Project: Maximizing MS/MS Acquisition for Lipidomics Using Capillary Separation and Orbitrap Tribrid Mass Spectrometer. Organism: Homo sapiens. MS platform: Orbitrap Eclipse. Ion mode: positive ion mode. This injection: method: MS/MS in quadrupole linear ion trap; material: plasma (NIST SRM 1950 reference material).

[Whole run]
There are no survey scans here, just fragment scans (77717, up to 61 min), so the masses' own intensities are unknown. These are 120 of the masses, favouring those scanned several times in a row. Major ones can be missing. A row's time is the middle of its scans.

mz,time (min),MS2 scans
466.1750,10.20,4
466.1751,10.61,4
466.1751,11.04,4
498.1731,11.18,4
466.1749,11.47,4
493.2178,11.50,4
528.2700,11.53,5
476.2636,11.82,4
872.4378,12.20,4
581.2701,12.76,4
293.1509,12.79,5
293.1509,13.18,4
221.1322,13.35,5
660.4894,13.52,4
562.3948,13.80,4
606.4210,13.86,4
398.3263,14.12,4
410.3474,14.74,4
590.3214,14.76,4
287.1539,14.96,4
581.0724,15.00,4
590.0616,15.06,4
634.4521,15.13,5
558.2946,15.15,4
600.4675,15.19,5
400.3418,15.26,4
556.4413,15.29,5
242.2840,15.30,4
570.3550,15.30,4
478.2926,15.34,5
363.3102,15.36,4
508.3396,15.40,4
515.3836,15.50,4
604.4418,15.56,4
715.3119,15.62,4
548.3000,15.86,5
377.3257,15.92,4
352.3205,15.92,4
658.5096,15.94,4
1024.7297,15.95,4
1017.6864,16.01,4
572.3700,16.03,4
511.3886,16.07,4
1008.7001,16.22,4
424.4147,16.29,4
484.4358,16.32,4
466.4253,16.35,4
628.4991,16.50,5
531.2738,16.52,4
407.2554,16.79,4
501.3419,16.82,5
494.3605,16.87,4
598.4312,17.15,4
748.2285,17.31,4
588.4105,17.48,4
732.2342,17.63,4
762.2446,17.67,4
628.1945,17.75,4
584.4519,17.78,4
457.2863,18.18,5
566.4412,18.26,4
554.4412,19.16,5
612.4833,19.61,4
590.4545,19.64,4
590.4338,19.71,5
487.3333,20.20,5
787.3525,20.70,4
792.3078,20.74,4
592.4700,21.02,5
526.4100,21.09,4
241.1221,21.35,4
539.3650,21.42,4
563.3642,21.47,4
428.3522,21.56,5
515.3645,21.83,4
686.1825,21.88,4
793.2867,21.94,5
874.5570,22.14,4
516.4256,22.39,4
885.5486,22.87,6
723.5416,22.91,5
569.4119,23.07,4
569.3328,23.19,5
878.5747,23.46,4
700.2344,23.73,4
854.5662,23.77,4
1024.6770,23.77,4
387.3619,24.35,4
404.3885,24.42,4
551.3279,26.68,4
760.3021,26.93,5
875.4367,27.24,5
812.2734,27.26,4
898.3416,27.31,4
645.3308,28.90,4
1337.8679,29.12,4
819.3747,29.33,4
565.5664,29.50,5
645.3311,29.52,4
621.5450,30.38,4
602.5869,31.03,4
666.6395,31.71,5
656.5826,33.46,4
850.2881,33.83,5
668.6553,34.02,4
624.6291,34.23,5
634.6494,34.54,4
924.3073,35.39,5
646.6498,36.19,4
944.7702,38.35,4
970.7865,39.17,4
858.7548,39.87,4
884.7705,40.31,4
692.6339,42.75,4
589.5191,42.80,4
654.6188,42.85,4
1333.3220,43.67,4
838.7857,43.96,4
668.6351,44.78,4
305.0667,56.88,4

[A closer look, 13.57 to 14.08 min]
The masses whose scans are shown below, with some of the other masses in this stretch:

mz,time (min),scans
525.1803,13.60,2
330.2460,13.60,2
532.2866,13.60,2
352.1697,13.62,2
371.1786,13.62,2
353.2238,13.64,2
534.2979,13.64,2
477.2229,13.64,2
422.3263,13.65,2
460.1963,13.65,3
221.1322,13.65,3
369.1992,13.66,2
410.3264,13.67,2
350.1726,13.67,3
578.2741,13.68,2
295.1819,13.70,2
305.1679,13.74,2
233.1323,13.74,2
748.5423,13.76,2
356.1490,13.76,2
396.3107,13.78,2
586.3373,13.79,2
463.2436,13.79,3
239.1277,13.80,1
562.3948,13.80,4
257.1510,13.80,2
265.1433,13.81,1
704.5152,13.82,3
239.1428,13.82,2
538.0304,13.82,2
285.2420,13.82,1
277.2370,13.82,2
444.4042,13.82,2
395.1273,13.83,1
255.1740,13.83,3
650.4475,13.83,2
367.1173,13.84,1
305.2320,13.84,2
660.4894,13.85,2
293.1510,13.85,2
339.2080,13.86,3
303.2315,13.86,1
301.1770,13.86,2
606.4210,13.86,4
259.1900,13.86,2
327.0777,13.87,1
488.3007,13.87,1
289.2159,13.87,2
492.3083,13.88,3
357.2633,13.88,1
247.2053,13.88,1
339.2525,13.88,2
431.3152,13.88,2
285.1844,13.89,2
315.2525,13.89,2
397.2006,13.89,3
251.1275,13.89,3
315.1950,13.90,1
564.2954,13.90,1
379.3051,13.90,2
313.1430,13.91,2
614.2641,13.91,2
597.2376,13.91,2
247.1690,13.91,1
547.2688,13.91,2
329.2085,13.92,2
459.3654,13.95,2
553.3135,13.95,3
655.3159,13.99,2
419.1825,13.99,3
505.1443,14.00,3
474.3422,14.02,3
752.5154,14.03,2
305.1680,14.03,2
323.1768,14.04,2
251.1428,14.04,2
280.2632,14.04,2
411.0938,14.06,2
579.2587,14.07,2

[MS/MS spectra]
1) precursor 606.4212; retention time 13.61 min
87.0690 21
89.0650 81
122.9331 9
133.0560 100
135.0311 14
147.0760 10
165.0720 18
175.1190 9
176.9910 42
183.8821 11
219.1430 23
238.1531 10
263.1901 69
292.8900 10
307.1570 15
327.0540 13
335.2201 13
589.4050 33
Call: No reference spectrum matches. No formula scored well.

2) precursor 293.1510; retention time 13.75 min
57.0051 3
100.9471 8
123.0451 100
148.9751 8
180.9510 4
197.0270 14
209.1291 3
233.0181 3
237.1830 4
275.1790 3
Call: Best ion formula, uncertain: C15H26KO3+. This ion alone may not settle the call.

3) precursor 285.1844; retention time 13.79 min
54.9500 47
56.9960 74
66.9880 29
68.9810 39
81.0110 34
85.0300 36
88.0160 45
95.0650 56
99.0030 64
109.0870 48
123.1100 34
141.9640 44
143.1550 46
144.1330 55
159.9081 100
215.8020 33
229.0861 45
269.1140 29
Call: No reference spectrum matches. No formula scored well.

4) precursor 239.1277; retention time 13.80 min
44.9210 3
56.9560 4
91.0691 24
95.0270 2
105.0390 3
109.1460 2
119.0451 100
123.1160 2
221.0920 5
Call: Best ion formula, uncertain: C13H19O4+. This ion alone may not settle the call. Much of the strong signal is not assigned to this ion.

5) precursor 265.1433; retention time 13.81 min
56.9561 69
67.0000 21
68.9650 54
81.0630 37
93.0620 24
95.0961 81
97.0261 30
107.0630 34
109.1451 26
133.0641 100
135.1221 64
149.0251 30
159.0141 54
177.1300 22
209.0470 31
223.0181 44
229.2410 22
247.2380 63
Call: Ion formula C15H21O4+; adduct and structure open. Much of the strong signal is not assigned to this ion.

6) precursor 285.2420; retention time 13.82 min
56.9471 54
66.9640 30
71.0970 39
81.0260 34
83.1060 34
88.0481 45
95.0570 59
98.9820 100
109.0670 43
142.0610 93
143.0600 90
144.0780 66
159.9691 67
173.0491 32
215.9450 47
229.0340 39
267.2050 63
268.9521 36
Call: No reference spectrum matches. No formula scored well.

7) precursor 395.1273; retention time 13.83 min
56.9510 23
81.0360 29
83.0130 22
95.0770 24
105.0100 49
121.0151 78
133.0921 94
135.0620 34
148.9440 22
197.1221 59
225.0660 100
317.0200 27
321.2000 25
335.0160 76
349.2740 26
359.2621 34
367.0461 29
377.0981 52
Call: Best ion formula, uncertain: C18H23N2O6S+.

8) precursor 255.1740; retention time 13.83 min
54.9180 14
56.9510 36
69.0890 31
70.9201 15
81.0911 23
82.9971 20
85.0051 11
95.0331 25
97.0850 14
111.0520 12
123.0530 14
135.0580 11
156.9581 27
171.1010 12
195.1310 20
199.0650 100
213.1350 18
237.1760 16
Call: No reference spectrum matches. No formula scored well.

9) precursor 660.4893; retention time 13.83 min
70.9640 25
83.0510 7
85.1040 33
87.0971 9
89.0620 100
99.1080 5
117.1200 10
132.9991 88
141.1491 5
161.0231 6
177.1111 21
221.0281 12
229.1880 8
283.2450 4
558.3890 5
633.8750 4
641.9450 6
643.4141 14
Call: Best ion formula, uncertain: C32H70NO12+. Much of the strong signal is not assigned to this ion.

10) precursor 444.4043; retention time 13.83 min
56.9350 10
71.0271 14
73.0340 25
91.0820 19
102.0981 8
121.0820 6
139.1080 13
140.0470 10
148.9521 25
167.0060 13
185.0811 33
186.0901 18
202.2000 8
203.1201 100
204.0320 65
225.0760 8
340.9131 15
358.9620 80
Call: Best ion formula, uncertain: C26H54NO4+. A better scan would help confirm this. Much of the strong signal is not assigned to this ion.

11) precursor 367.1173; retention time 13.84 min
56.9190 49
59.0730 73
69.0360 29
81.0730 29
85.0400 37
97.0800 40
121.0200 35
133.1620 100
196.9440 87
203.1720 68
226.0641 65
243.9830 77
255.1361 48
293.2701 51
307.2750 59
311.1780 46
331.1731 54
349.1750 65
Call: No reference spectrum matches. No formula scored well.

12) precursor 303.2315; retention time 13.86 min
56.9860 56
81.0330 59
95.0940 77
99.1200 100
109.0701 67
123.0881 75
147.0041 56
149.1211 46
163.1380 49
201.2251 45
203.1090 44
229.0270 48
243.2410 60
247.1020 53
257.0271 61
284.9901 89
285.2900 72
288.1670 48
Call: Best ion formula, uncertain: C20H31O2+. A better scan would help confirm this. Much of the strong signal is not assigned to this ion.

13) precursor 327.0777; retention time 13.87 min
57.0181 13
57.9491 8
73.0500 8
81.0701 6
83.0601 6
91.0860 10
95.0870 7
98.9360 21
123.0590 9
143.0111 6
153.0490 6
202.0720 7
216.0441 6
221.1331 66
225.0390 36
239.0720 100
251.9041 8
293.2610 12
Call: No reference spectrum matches. No formula scored well.

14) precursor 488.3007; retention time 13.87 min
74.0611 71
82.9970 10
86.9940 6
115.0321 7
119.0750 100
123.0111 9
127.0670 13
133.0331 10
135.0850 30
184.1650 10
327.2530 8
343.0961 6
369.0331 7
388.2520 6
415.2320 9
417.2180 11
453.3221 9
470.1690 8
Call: Best ion formula, uncertain: C28H42NO6+.

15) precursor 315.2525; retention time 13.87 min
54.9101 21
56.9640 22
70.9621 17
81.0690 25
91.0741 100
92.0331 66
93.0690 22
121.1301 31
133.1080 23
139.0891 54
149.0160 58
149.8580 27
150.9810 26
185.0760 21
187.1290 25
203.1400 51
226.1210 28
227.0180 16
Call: Best ion formula, uncertain: C18H35O4+. A better scan would help confirm this. Much of the strong signal is not assigned to this ion.

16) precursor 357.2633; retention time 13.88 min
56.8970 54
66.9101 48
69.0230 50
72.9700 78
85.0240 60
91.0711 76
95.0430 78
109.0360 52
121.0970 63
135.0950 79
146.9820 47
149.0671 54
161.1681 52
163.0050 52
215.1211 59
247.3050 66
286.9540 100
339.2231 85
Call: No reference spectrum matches. No formula scored well.

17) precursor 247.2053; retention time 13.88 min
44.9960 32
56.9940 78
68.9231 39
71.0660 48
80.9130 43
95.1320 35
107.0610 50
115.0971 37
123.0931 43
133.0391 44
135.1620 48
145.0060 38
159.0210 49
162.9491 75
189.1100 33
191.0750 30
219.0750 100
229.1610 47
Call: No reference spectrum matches. No formula scored well.

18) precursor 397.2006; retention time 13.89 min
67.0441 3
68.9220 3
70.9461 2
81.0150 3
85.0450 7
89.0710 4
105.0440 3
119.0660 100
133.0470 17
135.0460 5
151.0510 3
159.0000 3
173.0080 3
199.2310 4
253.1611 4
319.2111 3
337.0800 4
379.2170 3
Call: Ion formula C24H29O5+; adduct and structure open. A better scan would help confirm this. Much of the strong signal is not assigned to this ion.

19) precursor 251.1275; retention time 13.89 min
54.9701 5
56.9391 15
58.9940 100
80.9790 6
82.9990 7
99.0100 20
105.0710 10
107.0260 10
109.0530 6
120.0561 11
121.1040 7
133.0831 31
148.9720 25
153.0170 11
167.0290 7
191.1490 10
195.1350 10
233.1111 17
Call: Best ion formula, uncertain: C14H19O4+. A better scan would help confirm this. Much of the strong signal is not assigned to this ion.

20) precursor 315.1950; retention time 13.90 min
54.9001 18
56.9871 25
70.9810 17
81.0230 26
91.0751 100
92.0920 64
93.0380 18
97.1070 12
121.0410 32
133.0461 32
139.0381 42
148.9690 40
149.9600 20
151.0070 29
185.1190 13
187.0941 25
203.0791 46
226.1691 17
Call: Best ion formula, uncertain: C20H27O3+. A better scan would help confirm this. Much of the strong signal is not assigned to this ion.

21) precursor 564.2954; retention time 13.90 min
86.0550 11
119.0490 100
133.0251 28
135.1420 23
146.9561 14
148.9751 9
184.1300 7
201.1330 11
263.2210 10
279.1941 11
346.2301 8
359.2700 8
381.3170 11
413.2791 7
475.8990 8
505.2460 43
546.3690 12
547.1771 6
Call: Best ion formula, uncertain: C33H42NO7+. Confidence 0.57.
Peaks: 119.0490 = C8H7O+; 263.2210 = C14H31O4+; 279.1941 = C17H27O3+; 505.2460 = C30H35NO6+•

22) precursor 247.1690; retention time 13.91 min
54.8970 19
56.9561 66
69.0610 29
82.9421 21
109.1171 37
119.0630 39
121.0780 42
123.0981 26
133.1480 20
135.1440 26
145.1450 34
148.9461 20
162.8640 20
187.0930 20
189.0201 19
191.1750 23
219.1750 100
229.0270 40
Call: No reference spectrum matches. No formula scored well.

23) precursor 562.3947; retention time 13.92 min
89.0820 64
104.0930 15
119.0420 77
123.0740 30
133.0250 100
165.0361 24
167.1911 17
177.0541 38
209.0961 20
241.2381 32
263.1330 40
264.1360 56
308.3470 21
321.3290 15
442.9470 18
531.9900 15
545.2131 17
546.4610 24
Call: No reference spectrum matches. No formula scored well.

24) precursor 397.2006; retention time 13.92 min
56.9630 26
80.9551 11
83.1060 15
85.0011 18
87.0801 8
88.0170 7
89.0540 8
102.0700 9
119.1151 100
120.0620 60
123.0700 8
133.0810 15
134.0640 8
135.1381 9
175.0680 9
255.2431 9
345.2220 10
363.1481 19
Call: Ion formula C24H29O5+; adduct and structure open. A better scan would help confirm this. Much of the strong signal is not assigned to this ion.

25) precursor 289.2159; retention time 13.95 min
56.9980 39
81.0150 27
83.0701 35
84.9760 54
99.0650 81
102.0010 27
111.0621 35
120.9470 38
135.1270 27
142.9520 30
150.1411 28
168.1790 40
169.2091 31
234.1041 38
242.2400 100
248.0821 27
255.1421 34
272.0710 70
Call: Best ion formula, uncertain: C19H29O2+. A better scan would help confirm this. Much of the strong signal is not assigned to this ion.

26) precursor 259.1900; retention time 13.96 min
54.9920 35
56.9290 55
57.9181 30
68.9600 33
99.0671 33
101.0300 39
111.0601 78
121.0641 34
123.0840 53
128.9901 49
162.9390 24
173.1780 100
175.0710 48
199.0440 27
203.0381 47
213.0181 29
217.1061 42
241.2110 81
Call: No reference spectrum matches. No formula scored well.

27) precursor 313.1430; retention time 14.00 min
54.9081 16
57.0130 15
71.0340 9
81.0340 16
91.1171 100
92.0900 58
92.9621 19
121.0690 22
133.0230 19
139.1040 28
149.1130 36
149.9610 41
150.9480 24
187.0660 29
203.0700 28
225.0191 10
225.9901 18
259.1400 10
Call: Best ion formula, uncertain: C19H21O4+. A better scan would help confirm this. Much of the strong signal is not assigned to this ion.

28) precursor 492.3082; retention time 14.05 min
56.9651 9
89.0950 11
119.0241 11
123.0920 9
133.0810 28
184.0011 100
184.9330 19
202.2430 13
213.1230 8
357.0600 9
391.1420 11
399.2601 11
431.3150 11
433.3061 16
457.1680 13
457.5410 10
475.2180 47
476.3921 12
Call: Best ion formula, uncertain: C24H47NO7P+. A better scan would help confirm this. Much of the strong signal is not assigned to this ion.

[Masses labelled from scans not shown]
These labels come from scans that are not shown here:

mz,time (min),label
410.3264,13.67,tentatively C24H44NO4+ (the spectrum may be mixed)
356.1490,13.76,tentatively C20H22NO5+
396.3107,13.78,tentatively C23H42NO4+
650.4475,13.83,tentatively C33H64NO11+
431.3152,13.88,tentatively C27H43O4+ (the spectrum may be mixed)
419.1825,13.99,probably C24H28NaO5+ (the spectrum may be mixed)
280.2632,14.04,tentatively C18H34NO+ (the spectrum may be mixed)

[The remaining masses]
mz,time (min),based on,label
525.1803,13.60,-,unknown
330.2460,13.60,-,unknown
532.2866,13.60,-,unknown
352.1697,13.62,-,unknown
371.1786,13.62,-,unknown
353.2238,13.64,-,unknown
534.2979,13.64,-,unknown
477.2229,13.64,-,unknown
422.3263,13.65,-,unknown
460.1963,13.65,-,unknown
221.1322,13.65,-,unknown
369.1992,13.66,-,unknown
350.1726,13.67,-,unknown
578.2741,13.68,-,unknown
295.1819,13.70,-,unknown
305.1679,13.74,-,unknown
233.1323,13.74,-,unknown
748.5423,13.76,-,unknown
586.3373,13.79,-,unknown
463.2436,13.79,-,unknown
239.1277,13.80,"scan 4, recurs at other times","tentatively C13H19O4+ (the spectrum may be mixed) (perhaps background, or a peak's tail)"
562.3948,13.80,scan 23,unknown
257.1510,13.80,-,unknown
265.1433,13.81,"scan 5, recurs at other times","probably C15H21O4+ (the spectrum may be mixed) (perhaps background, or a peak's tail)"
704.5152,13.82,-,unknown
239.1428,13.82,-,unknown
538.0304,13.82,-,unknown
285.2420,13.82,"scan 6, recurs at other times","unknown (perhaps background, or a peak's tail)"
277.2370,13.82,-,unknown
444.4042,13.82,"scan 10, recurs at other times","tentatively C26H54NO4+ (the spectrum may be mixed) (perhaps background, or a peak's tail)"
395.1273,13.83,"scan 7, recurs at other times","tentatively C18H23N2O6S+ (perhaps background, or a peak's tail)"
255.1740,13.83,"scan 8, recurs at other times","unknown (perhaps background, or a peak's tail)"
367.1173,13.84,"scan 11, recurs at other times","unknown (perhaps background, or a peak's tail)"
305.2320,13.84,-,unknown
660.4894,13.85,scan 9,tentatively C32H70NO12+ (the spectrum may be mixed)
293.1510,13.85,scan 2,tentatively C15H26KO3+
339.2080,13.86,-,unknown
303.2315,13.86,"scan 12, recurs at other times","tentatively C20H31O2+ (the spectrum may be mixed) (perhaps background, or a peak's tail)"
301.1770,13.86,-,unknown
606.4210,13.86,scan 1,unknown
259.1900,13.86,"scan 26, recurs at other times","unknown (perhaps background, or a peak's tail)"
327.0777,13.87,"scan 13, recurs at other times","unknown (perhaps background, or a peak's tail)"
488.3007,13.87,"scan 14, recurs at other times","tentatively C28H42NO6+ (perhaps background, or a peak's tail)"
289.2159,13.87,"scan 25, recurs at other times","tentatively C19H29O2+ (the spectrum may be mixed) (perhaps background, or a peak's tail)"
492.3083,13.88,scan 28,tentatively C24H47NO7P+ (the spectrum may be mixed)
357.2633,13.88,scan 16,unknown
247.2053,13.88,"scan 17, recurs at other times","unknown (perhaps background, or a peak's tail)"
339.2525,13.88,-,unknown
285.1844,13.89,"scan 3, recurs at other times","unknown (perhaps background, or a peak's tail)"
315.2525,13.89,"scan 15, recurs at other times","tentatively C18H35O4+ (the spectrum may be mixed) (perhaps background, or a peak's tail)"
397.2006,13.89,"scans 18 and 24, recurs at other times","probably C24H29O5+ (the spectrum may be mixed) (perhaps background, or a peak's tail)"
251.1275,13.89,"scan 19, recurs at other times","tentatively C14H19O4+ (the spectrum may be mixed) (perhaps background, or a peak's tail)"
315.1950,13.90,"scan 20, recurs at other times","tentatively C20H27O3+ (the spectrum may be mixed) (perhaps background, or a peak's tail)"
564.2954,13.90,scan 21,tentatively C33H42NO7+
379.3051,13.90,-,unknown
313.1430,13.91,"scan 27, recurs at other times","tentatively C19H21O4+ (the spectrum may be mixed) (perhaps background, or a peak's tail)"
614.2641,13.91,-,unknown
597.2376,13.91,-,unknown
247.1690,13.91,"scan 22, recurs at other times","unknown (perhaps background, or a peak's tail)"
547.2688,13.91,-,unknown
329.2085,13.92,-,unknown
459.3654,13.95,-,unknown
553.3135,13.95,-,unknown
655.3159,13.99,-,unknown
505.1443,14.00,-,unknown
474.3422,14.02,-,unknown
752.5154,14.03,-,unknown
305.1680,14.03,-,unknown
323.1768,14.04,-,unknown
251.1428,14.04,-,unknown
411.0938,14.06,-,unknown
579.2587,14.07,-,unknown